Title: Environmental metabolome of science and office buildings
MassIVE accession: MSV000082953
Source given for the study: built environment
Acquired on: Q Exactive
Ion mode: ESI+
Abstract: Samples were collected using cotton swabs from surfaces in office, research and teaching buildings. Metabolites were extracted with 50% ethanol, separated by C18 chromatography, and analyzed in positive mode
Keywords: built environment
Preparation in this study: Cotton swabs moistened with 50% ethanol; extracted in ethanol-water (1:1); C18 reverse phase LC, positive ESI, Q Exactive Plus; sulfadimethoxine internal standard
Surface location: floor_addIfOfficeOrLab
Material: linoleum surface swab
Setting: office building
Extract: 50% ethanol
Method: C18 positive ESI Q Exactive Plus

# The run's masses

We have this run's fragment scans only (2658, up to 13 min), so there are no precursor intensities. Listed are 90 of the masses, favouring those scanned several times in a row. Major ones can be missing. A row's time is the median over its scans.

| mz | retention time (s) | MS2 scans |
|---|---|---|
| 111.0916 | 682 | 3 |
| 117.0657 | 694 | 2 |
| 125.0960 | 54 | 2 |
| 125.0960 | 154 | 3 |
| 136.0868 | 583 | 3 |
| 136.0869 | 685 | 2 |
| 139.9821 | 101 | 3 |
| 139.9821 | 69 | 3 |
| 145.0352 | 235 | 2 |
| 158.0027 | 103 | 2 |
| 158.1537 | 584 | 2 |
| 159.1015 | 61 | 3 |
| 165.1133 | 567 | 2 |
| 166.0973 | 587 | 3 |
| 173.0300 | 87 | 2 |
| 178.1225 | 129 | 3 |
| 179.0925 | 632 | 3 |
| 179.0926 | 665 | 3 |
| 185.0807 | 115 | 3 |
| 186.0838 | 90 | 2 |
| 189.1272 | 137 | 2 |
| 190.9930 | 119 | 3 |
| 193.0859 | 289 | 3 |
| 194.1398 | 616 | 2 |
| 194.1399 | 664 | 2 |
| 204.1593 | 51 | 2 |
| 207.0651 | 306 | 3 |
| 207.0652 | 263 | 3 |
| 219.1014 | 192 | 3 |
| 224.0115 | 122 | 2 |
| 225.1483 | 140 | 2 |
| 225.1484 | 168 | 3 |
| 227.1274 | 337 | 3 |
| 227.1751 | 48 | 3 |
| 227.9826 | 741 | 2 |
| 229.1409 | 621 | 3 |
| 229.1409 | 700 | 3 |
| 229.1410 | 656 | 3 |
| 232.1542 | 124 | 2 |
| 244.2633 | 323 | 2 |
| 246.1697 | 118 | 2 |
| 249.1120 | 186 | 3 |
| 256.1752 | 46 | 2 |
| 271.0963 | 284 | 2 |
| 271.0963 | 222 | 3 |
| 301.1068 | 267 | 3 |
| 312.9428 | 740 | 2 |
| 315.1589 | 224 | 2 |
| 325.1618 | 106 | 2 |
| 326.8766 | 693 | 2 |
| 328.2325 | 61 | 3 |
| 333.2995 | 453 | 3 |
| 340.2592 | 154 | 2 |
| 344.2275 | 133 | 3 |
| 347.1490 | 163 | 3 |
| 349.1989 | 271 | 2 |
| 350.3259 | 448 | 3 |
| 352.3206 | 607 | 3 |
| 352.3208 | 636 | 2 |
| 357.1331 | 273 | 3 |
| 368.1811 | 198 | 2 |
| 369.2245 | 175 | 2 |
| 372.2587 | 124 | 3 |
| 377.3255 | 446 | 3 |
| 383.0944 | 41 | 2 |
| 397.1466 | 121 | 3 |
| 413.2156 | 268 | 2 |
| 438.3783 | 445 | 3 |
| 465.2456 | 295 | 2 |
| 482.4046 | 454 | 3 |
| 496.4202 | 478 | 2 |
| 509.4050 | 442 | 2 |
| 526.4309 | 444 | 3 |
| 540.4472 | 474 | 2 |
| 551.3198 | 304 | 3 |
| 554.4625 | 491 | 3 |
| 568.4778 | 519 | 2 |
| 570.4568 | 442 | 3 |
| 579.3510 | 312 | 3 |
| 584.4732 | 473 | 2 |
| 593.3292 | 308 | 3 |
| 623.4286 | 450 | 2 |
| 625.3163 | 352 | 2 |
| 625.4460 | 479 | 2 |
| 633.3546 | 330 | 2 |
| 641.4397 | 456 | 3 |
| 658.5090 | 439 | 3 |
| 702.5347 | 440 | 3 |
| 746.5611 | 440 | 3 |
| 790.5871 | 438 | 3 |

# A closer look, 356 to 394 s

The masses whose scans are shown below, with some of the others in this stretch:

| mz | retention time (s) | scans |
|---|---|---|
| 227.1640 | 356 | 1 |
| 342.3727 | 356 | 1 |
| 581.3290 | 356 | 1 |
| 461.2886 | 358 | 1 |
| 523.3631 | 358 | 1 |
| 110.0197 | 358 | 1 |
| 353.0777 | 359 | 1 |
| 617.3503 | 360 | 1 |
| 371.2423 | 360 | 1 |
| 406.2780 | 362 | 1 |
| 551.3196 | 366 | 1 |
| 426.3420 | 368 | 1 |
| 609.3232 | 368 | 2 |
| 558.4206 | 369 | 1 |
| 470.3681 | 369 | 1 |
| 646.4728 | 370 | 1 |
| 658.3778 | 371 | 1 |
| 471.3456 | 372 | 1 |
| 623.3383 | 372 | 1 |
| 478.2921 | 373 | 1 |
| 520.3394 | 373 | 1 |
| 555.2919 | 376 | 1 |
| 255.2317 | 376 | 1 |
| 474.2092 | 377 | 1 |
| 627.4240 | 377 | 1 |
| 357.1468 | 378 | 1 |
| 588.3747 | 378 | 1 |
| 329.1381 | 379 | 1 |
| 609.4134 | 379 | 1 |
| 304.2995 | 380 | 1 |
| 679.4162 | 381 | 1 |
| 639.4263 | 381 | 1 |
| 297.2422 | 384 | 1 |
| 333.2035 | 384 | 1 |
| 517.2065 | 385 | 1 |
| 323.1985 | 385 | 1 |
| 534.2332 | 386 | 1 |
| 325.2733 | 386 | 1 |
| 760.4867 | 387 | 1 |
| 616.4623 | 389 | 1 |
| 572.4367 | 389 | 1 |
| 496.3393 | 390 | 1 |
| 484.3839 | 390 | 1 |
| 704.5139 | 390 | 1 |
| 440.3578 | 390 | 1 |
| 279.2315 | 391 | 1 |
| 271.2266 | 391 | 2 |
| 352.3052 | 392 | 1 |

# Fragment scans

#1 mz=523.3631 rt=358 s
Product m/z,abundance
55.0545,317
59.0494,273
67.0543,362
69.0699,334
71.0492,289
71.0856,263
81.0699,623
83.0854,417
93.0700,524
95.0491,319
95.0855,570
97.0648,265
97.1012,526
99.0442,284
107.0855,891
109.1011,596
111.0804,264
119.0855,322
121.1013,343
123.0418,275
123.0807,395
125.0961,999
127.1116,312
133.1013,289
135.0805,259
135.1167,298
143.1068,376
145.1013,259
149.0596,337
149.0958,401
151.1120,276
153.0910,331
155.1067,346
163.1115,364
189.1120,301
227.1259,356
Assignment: Best ion formula, uncertain: C30H51O7+. Estimated probability 0.73.
Assigned peaks: 55.0545 C4H7+ | 59.0494 C3H7O+ | 67.0543 C5H7+ | 69.0699 C5H9+ | 71.0492 C4H7O+ | 71.0856 C5H11+ | 81.0699 C6H9+ | 83.0854 C6H11+ | 93.0700 C7H9+ | 95.0491 C6H7O+ | 95.0855 C7H11+ | 97.0648 C6H9O+ | 97.1012 C7H13+ | 99.0442 C5H7O2+ | 107.0855 C8H11+ | 109.1011 C8H13+ | 111.0804 C7H11O+ | 119.0855 C9H11+ | 121.1013 C9H13+ | 123.0807 C8H11O+ | 125.0961 C8H13O+ | 127.1116 C8H15O+ | 133.1013 C10H13+ | 135.0805 C9H11O+ | 135.1167 C10H15+ | 143.1068 C8H15O2+ | 145.1013 C11H13+ | 149.0596 C9H9O2+ | 149.0958 C10H13O+ | 151.1120 C10H15O+ | 153.0910 C9H13O2+ | 155.1067 C9H15O2+ | 163.1115 C11H15O+ | 189.1120 C9H17O4+

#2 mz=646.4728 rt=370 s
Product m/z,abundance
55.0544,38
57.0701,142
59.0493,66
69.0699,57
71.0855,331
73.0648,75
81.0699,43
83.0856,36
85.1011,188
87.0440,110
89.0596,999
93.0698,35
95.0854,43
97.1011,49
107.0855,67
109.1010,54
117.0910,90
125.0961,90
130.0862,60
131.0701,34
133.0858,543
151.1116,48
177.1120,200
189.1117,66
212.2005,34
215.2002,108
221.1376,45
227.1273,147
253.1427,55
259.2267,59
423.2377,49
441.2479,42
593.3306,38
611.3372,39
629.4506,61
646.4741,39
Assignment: The ion is C31H68NO12+. Estimated probability 1.00.
Assigned peaks: 57.0701 C4H9+ | 59.0493 C3H7O+ | 69.0699 C5H9+ | 71.0855 C5H11+ | 73.0648 C4H9O+ | 81.0699 C6H9+ | 85.1011 C6H13+ | 87.0440 C4H7O2+ | 89.0596 C4H9O2+ | 95.0854 C7H11+ | 97.1011 C7H13+ | 107.0855 C8H11+ | 109.1010 C8H13+ | 117.0910 C6H13O2+ | 125.0961 C8H13O+ | 133.0858 C6H13O3+ | 151.1116 C10H15O+ | 177.1120 C8H17O4+ | 189.1117 C9H17O4+ | 215.2002 C13H27O2+ | 221.1376 C10H21O5+ | 227.1273 C12H19O4+ | 253.1427 C14H21O4+ | 259.2267 C15H31O3+ | 646.4741 precursor

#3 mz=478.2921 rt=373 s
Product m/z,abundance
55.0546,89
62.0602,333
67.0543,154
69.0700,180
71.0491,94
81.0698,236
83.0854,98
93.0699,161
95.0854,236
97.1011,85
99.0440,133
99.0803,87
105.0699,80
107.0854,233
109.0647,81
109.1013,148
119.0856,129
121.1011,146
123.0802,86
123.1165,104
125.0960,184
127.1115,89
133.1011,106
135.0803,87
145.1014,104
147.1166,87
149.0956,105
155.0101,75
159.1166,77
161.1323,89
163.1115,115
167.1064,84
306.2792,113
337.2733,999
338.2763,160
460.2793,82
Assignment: Lipid: LPE 18:2 (C23H44NO7P, [M+H]+). Double-bond position and branching are not determined.
Assigned peaks: 55.0546 C4H7+ | 62.0602 C2H8NO+ | 67.0543 C5H7+ | 69.0700 C5H9+ | 71.0491 C4H7O+ | 81.0698 C6H9+ | 83.0854 C6H11+ | 93.0699 C7H9+ | 95.0854 C7H11+ | 97.1011 C7H13+ | 99.0440 C5H7O2+ | 99.0803 C6H11O+ | 105.0699 C8H9+ | 107.0854 C8H11+ | 109.0647 C7H9O+ | 109.1013 C8H13+ | 119.0856 C9H11+ | 121.1011 C9H13+ | 123.0802 C8H11O+ | 123.1165 C9H15+ | 125.0960 C8H13O+ | 127.1115 C8H15O+ | 133.1011 C10H13+ | 135.0803 C9H11O+ | 145.1014 C11H13+ | 147.1166 C11H15+ | 149.0956 C10H13O+ | 155.0101 C3H8O5P+ | 159.1166 C12H15+ | 161.1323 C12H17+ | 163.1115 C11H15O+ | 167.1064 C10H15O2+ | 306.2792 C20H36NO+ | 337.2733 C21H37O3+

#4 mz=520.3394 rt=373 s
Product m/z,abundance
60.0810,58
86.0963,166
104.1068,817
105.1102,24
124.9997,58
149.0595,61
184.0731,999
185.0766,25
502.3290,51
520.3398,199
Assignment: Level 3: LPC 18:2 | C26H50NO7P | [M+H]+.
Assigned peaks: 60.0810 C3H10N+ | 86.0963 C5H12N+ | 104.1068 C5H14NO+ | 124.9997 C2H6O4P+ | 149.0595 C9H9O2+ | 184.0731 C5H15NO4P+ | 502.3290 C26H49NO6P+ (loss of H2O) | 520.3398 precursor

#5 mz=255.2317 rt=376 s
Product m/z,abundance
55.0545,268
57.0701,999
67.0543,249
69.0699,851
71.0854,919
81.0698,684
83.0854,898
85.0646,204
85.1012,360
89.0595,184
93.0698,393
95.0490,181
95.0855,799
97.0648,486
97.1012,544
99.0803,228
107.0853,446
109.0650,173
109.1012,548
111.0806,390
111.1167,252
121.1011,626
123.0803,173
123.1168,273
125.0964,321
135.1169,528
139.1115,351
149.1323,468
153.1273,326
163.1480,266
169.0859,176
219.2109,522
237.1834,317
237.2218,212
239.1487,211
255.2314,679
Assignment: The ion is C16H31O2+. Estimated probability 1.00.
Assigned peaks: 55.0545 C4H7+ | 57.0701 C4H9+ | 67.0543 C5H7+ | 69.0699 C5H9+ | 71.0854 C5H11+ | 81.0698 C6H9+ | 83.0854 C6H11+ | 85.0646 C5H9O+ | 85.1012 C6H13+ | 93.0698 C7H9+ | 95.0490 C6H7O+ | 95.0855 C7H11+ | 97.0648 C6H9O+ | 97.1012 C7H13+ | 99.0803 C6H11O+ | 107.0853 C8H11+ | 109.0650 C7H9O+ | 109.1012 C8H13+ | 111.0806 C7H11O+ | 111.1167 C8H15+ | 121.1011 C9H13+ | 123.0803 C8H11O+ | 123.1168 C9H15+ | 125.0964 C8H13O+ | 135.1169 C10H15+ | 139.1115 C9H15O+ | 153.1273 C10H17O+ | 219.2109 C16H27+ (loss of 2 H2O) | 237.2218 C16H29O+ (loss of H2O) | 255.2314 precursor

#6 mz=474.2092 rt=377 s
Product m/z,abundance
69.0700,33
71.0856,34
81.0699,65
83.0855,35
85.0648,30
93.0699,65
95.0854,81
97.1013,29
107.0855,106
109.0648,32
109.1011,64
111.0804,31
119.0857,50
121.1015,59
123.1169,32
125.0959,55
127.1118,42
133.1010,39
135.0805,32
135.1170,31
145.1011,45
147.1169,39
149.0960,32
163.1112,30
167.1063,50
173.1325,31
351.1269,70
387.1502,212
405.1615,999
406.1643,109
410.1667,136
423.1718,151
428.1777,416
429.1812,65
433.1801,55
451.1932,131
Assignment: Low-mass fragments fit 125.0959 C8H13O+, 121.1015 C9H13+, 109.1011 C8H13+, 107.0855 C8H11+, 95.0854 C7H11+, 93.0699 C7H9+, 81.0699 C6H9+.

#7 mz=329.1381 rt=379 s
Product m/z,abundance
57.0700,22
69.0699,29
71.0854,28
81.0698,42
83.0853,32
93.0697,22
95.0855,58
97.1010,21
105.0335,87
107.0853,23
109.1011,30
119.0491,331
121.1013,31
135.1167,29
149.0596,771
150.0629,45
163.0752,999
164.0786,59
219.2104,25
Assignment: The ion is C19H21O5+. Estimated probability 1.00.
Assigned peaks: 81.0698 C6H9+ | 95.0855 C7H11+ | 105.0335 C7H5O+ | 119.0491 C8H7O+ | 149.0596 C9H9O2+ | 163.0752 C10H11O2+

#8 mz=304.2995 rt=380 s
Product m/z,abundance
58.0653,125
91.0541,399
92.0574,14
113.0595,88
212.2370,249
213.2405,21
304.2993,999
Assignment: Benzododecinium, CCCCCCCCCCCC[N+](C)(C)Cc1ccccc1 or a close isomer (C21H38N, [M]+). Estimated probability 0.97.
Assigned peaks: 58.0653 C3H8N+ | 91.0541 C7H7+ | 212.2370 C14H30N+ (loss of C7H8) | 304.2993 precursor
Possible structures for C21H38N [M]+ (probability): Benzododecinium, CCCCCCCCCCCC[N+](C)(C)Cc1ccccc1: 49% | something else: 51%

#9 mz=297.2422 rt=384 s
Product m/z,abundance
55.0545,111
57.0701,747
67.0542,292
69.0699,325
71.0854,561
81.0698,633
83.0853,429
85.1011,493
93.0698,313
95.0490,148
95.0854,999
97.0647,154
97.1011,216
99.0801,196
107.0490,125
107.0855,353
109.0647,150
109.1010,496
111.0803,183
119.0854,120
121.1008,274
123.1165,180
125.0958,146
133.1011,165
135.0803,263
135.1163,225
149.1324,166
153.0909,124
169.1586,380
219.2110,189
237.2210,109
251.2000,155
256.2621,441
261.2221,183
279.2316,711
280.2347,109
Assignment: The ion is C18H33O3+. Estimated probability 1.00.
Assigned peaks: 55.0545 C4H7+ | 57.0701 C4H9+ | 67.0542 C5H7+ | 69.0699 C5H9+ | 71.0854 C5H11+ | 81.0698 C6H9+ | 83.0853 C6H11+ | 85.1011 C6H13+ | 93.0698 C7H9+ | 95.0490 C6H7O+ | 95.0854 C7H11+ | 97.0647 C6H9O+ | 97.1011 C7H13+ | 99.0801 C6H11O+ | 107.0490 C7H7O+ | 107.0855 C8H11+ | 109.0647 C7H9O+ | 109.1010 C8H13+ | 111.0803 C7H11O+ | 119.0854 C9H11+ | 121.1008 C9H13+ | 123.1165 C9H15+ | 125.0958 C8H13O+ | 133.1011 C10H13+ | 135.0803 C9H11O+ | 135.1163 C10H15+ | 149.1324 C11H17+ | 153.0909 C9H13O2+ | 169.1586 C11H21O+ | 219.2110 C16H27+ (loss of C2H6O3) | 237.2210 C16H29O+ (loss of C2H4O2) | 251.2000 C16H27O2+ (loss of C2H6O) | 279.2316 C18H31O2+ (loss of H2O)

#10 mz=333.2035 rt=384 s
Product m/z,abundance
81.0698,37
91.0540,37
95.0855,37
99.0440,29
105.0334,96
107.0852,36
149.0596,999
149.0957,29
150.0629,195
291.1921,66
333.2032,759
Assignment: The ion is C18H30NaO4+. Another ion of the same compound would help confirm this. Estimated probability 0.92.
Assigned peaks: 105.0334 C7H5O+ | 149.0596 C9H9O2+ | 291.1921 C16H28NaO3+ (loss of C2H2O) | 333.2032 precursor

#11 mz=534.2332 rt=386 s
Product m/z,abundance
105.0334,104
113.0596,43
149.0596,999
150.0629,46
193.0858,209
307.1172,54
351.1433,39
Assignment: Ion C27H36NO10+, likely [M+NH4]+ of C27H32O10; structure open. Estimated probability 0.98.
Assigned peaks: 105.0334 C7H5O+ | 113.0596 C6H9O2+ | 149.0596 C9H9O2+ | 193.0858 C11H13O3+ | 307.1172 C16H19O6+
Possible structures for C27H32O10 [M+NH4]+ (probability): O=C(CCCC(=O)OCCOCCOC(=O)c1ccccc1)OCCOCCOC(=O)c1ccccc1 (in silico): 20% | something else: 80%

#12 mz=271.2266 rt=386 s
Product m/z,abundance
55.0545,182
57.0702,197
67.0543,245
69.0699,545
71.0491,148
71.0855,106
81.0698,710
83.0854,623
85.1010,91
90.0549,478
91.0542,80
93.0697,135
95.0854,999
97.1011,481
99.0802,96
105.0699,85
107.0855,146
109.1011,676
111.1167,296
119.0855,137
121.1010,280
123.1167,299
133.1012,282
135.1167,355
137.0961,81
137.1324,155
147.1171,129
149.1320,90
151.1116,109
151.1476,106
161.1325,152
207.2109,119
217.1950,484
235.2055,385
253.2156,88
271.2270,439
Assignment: Ion C16H31O3+, likely [M+H]+ of C16H30O3; structure open. Estimated probability 0.91.
Assigned peaks: 55.0545 C4H7+ | 57.0702 C4H9+ | 67.0543 C5H7+ | 69.0699 C5H9+ | 71.0491 C4H7O+ | 71.0855 C5H11+ | 81.0698 C6H9+ | 83.0854 C6H11+ | 85.1010 C6H13+ | 91.0542 C7H7+ | 93.0697 C7H9+ | 95.0854 C7H11+ | 97.1011 C7H13+ | 99.0802 C6H11O+ | 105.0699 C8H9+ | 107.0855 C8H11+ | 109.1011 C8H13+ | 111.1167 C8H15+ | 119.0855 C9H11+ | 121.1010 C9H13+ | 123.1167 C9H15+ | 133.1012 C10H13+ | 135.1167 C10H15+ | 137.0961 C9H13O+ | 137.1324 C10H17+ | 147.1171 C11H15+ | 149.1320 C11H17+ | 151.1476 C11H19+ | 207.2109 C15H27+ (loss of CH2O2 + H2O) | 217.1950 C16H25+ (loss of 3 H2O) | 235.2055 C16H27O+ (loss of 2 H2O) | 253.2156 C16H29O2+ (loss of H2O) | 271.2270 precursor

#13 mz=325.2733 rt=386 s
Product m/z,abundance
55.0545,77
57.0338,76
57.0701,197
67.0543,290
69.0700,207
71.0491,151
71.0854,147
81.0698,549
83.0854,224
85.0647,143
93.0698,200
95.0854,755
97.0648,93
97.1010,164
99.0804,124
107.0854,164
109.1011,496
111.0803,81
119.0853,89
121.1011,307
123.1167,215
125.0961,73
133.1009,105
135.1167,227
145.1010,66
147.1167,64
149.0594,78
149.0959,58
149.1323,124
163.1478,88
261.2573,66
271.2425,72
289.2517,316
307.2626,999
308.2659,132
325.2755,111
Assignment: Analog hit: 8-hydroxy-8-(3-octyloxiran-2-yl)octanoic acid | CCCCCCCCC1OC1C(O)CCCCCCC(=O)O | [M+H-H2O]+ | delta +28.0313 | +C2H4. Ion formula C20H37O3+. Most simply C2H4 more (chain two carbons longer, or two methyls), position undetermined. The scaffold is a hypothesis.
Assigned peaks: 55.0545 C4H7+ | 57.0701 C4H9+ | 67.0543 C5H7+ | 69.0700 C5H9+ | 71.0854 C5H11+ | 81.0698 C6H9+ | 83.0854 C6H11+ | 85.0647 C5H9O+ | 93.0698 C7H9+ | 95.0854 C7H11+ | 97.0648 C6H9O+ | 97.1010 C7H13+ | 107.0854 C8H11+ | 109.1011 C8H13+ | 111.0803 C7H11O+ | 119.0853 C9H11+ | 121.1011 C9H13+ | 123.1167 C9H15+ | 125.0961 C8H13O+ | 133.1009 C10H13+ | 135.1167 C10H15+ | 147.1167 C11H15+ | 149.0959 C10H13O+ | 149.1323 C11H17+ | 163.1478 C12H19+ | 261.2573 C19H33+ (loss of CH2O2 + H2O) | 271.2425 C20H31+ (loss of 3 H2O) | 289.2517 C20H33O+ (loss of 2 H2O) | 307.2626 C20H35O2+ (loss of H2O) | 325.2755 precursor

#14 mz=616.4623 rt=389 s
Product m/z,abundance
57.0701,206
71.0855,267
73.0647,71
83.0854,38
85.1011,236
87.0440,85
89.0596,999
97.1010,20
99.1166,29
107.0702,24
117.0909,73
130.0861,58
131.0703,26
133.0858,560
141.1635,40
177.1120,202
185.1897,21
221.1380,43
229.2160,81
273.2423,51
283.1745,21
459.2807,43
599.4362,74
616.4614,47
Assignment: The ion is C30H66NO11+. Estimated probability 0.99. Class: Organooxygen compounds.
Assigned peaks: 57.0701 C4H9+ | 71.0855 C5H11+ | 73.0647 C4H9O+ | 85.1011 C6H13+ | 87.0440 C4H7O2+ | 89.0596 C4H9O2+ | 117.0909 C6H13O2+ | 133.0858 C6H13O3+ | 177.1120 C8H17O4+ | 221.1380 C10H21O5+ | 229.2160 C14H29O2+ | 273.2423 C16H33O3+ | 459.2807 C20H43O11+ | 599.4362 C30H63O11+ (loss of NH3) | 616.4614 precursor

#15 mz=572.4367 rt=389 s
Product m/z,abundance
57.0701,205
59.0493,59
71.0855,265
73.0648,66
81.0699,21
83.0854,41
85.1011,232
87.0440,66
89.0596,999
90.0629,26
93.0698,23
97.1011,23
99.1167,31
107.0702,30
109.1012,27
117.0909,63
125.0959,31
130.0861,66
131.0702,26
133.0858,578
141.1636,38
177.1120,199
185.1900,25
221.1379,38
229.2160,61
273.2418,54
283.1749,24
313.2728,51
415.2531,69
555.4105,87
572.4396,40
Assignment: The ion is C28H62NO10+. Estimated probability 1.00.
Assigned peaks: 57.0701 C4H9+ | 59.0493 C3H7O+ | 71.0855 C5H11+ | 73.0648 C4H9O+ | 83.0854 C6H11+ | 85.1011 C6H13+ | 87.0440 C4H7O2+ | 89.0596 C4H9O2+ | 117.0909 C6H13O2+ | 133.0858 C6H13O3+ | 177.1120 C8H17O4+ | 229.2160 C14H29O2+ | 273.2418 C16H33O3+ | 313.2728 C19H37O3+ | 415.2531 C18H39O10+ | 555.4105 C28H59O10+ (loss of NH3) | 572.4396 precursor

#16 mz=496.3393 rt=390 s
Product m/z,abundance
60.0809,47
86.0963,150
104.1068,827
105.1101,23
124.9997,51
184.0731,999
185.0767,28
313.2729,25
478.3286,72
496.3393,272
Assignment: LPC 16:0, C24H50NO7P, [M+H]+; lysophosphatidylcholine by its class-specific fragments.
Assigned peaks: 60.0809 C3H10N+ | 86.0963 C5H12N+ | 104.1068 C5H14NO+ | 124.9997 C2H6O4P+ | 184.0731 C5H15NO4P+ | 478.3286 C24H49NO6P+ (loss of H2O) | 496.3393 precursor

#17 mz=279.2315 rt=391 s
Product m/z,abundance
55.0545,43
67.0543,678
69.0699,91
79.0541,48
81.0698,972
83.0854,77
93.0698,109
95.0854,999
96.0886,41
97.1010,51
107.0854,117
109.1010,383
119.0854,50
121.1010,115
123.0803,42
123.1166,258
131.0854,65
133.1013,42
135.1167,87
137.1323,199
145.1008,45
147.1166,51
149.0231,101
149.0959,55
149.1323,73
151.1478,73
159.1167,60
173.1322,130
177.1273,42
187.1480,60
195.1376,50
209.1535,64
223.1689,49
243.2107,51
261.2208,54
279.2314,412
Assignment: The ion is C18H31O2+. Estimated probability 1.00.
Assigned peaks: 55.0545 C4H7+ | 67.0543 C5H7+ | 69.0699 C5H9+ | 79.0541 C6H7+ | 81.0698 C6H9+ | 83.0854 C6H11+ | 93.0698 C7H9+ | 95.0854 C7H11+ | 97.1010 C7H13+ | 107.0854 C8H11+ | 109.1010 C8H13+ | 119.0854 C9H11+ | 121.1010 C9H13+ | 123.0803 C8H11O+ | 123.1166 C9H15+ | 131.0854 C10H11+ | 133.1013 C10H13+ | 135.1167 C10H15+ | 137.1323 C10H17+ | 145.1008 C11H13+ | 147.1166 C11H15+ | 149.0959 C10H13O+ | 149.1323 C11H17+ | 151.1478 C11H19+ | 177.1273 C12H17O+ | 195.1376 C12H19O2+ (loss of C6H12) | 209.1535 C13H21O2+ (loss of C5H10) | 223.1689 C14H23O2+ (loss of C4H8) | 243.2107 C18H27+ (loss of 2 H2O) | 261.2208 C18H29O+ (loss of H2O) | 279.2314 precursor

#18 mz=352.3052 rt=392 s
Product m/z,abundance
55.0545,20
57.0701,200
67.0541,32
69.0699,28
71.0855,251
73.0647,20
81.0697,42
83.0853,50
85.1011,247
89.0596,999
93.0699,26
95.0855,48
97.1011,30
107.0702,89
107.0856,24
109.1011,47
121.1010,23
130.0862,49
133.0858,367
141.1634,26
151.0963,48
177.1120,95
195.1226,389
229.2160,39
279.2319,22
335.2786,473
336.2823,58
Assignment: Ion C18H42NO5+, likely [M+NH4]+ of C18H38O5; structure open. Estimated probability 0.96.
Assigned peaks: 57.0701 C4H9+ | 71.0855 C5H11+ | 81.0697 C6H9+ | 83.0853 C6H11+ | 85.1011 C6H13+ | 95.0855 C7H11+ | 107.0702 C4H11O3+ | 109.1011 C8H13+ | 151.0963 C6H15O4+ | 195.1226 C8H19O5+ | 335.2786 C18H39O5+ (loss of NH3)
Possible structures for C18H38O5 [M+NH4]+ (probability): 2-[2-[2-(2-decoxyethoxy)ethoxy]ethoxy]ethanol, CCCCCCCCCCOCCOCCOCCOCCO: 37% | 2-[2-[2-[2-(8-methylnonoxy)ethoxy]ethoxy]ethoxy]ethanol, CC(C)CCCCCCCOCCOCCOCCOCCO: 5% | something else: 58%

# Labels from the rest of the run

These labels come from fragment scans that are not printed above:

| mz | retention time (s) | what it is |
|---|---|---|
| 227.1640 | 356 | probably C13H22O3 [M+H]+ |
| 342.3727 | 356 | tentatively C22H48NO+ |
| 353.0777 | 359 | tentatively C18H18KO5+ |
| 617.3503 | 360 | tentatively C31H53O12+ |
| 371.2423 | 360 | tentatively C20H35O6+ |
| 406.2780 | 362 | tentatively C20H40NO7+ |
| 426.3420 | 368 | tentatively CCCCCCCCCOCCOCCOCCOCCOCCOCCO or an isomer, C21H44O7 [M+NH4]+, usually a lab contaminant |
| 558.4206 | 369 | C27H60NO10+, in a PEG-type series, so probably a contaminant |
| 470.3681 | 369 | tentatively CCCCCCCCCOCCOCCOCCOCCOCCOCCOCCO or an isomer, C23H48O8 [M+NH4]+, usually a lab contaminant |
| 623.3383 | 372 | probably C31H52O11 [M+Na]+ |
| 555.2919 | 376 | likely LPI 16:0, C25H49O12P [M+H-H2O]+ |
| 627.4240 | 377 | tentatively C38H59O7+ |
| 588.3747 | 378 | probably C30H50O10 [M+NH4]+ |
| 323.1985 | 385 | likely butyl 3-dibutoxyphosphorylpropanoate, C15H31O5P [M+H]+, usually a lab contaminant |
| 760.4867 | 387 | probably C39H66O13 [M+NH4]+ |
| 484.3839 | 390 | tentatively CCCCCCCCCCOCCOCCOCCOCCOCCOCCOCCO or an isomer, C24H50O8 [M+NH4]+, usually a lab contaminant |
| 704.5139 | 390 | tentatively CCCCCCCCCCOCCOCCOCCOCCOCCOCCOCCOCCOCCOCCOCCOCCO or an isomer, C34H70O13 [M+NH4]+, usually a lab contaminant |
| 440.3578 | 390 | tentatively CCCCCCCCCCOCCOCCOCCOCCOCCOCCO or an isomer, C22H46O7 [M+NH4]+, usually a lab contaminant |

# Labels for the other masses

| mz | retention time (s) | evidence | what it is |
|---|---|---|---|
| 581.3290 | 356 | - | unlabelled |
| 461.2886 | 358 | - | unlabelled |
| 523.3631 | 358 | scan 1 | tentatively C30H51O7+ |
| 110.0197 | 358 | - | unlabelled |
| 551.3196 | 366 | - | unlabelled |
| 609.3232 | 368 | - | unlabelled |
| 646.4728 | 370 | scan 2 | C31H68NO12+, in a PEG-type series, so probably a contaminant |
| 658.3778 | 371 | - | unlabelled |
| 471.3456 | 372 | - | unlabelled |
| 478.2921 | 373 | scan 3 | LPE 18:2, C23H44NO7P [M+H]+ |
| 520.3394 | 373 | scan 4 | LPC 18:2, C26H50NO7P [M+H]+ |
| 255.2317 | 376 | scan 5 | C16H31O2+ |
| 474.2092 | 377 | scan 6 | unlabelled |
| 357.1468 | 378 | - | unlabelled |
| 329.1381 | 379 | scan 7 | C19H21O5+ |
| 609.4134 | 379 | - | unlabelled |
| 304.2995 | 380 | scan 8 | Benzododecinium or an isomer, C21H38N [M]+, usually a lab contaminant |
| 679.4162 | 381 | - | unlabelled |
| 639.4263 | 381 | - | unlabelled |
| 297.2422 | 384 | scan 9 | C18H33O3+ |
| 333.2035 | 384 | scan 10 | probably C18H30NaO4+ |
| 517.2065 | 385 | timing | probably [M+H]+ of the molecule that gives 534.2332 (C27H32O10) |
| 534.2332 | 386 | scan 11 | probably C27H32O10 [M+NH4]+ |
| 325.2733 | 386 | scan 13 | C20H37O3+ |
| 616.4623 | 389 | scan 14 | C30H66NO11+, in a PEG-type series, so probably a contaminant |
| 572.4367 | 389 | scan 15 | C28H62NO10+, in a PEG-type series, so probably a contaminant |
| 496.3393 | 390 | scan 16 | LPC 16:0, C24H50NO7P [M+H]+ |
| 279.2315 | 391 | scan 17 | C18H31O2+ |
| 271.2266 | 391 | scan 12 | probably C16H30O3 [M+H]+ |
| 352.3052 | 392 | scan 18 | probably C18H38O5 [M+NH4]+, in a PEG-type series, so probably a contaminant |

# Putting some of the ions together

- At 386 s, 2 masses probably come from one molecule, C27H32O10: 534.2332 [M+NH4]+ and 517.2065 [M+H]+.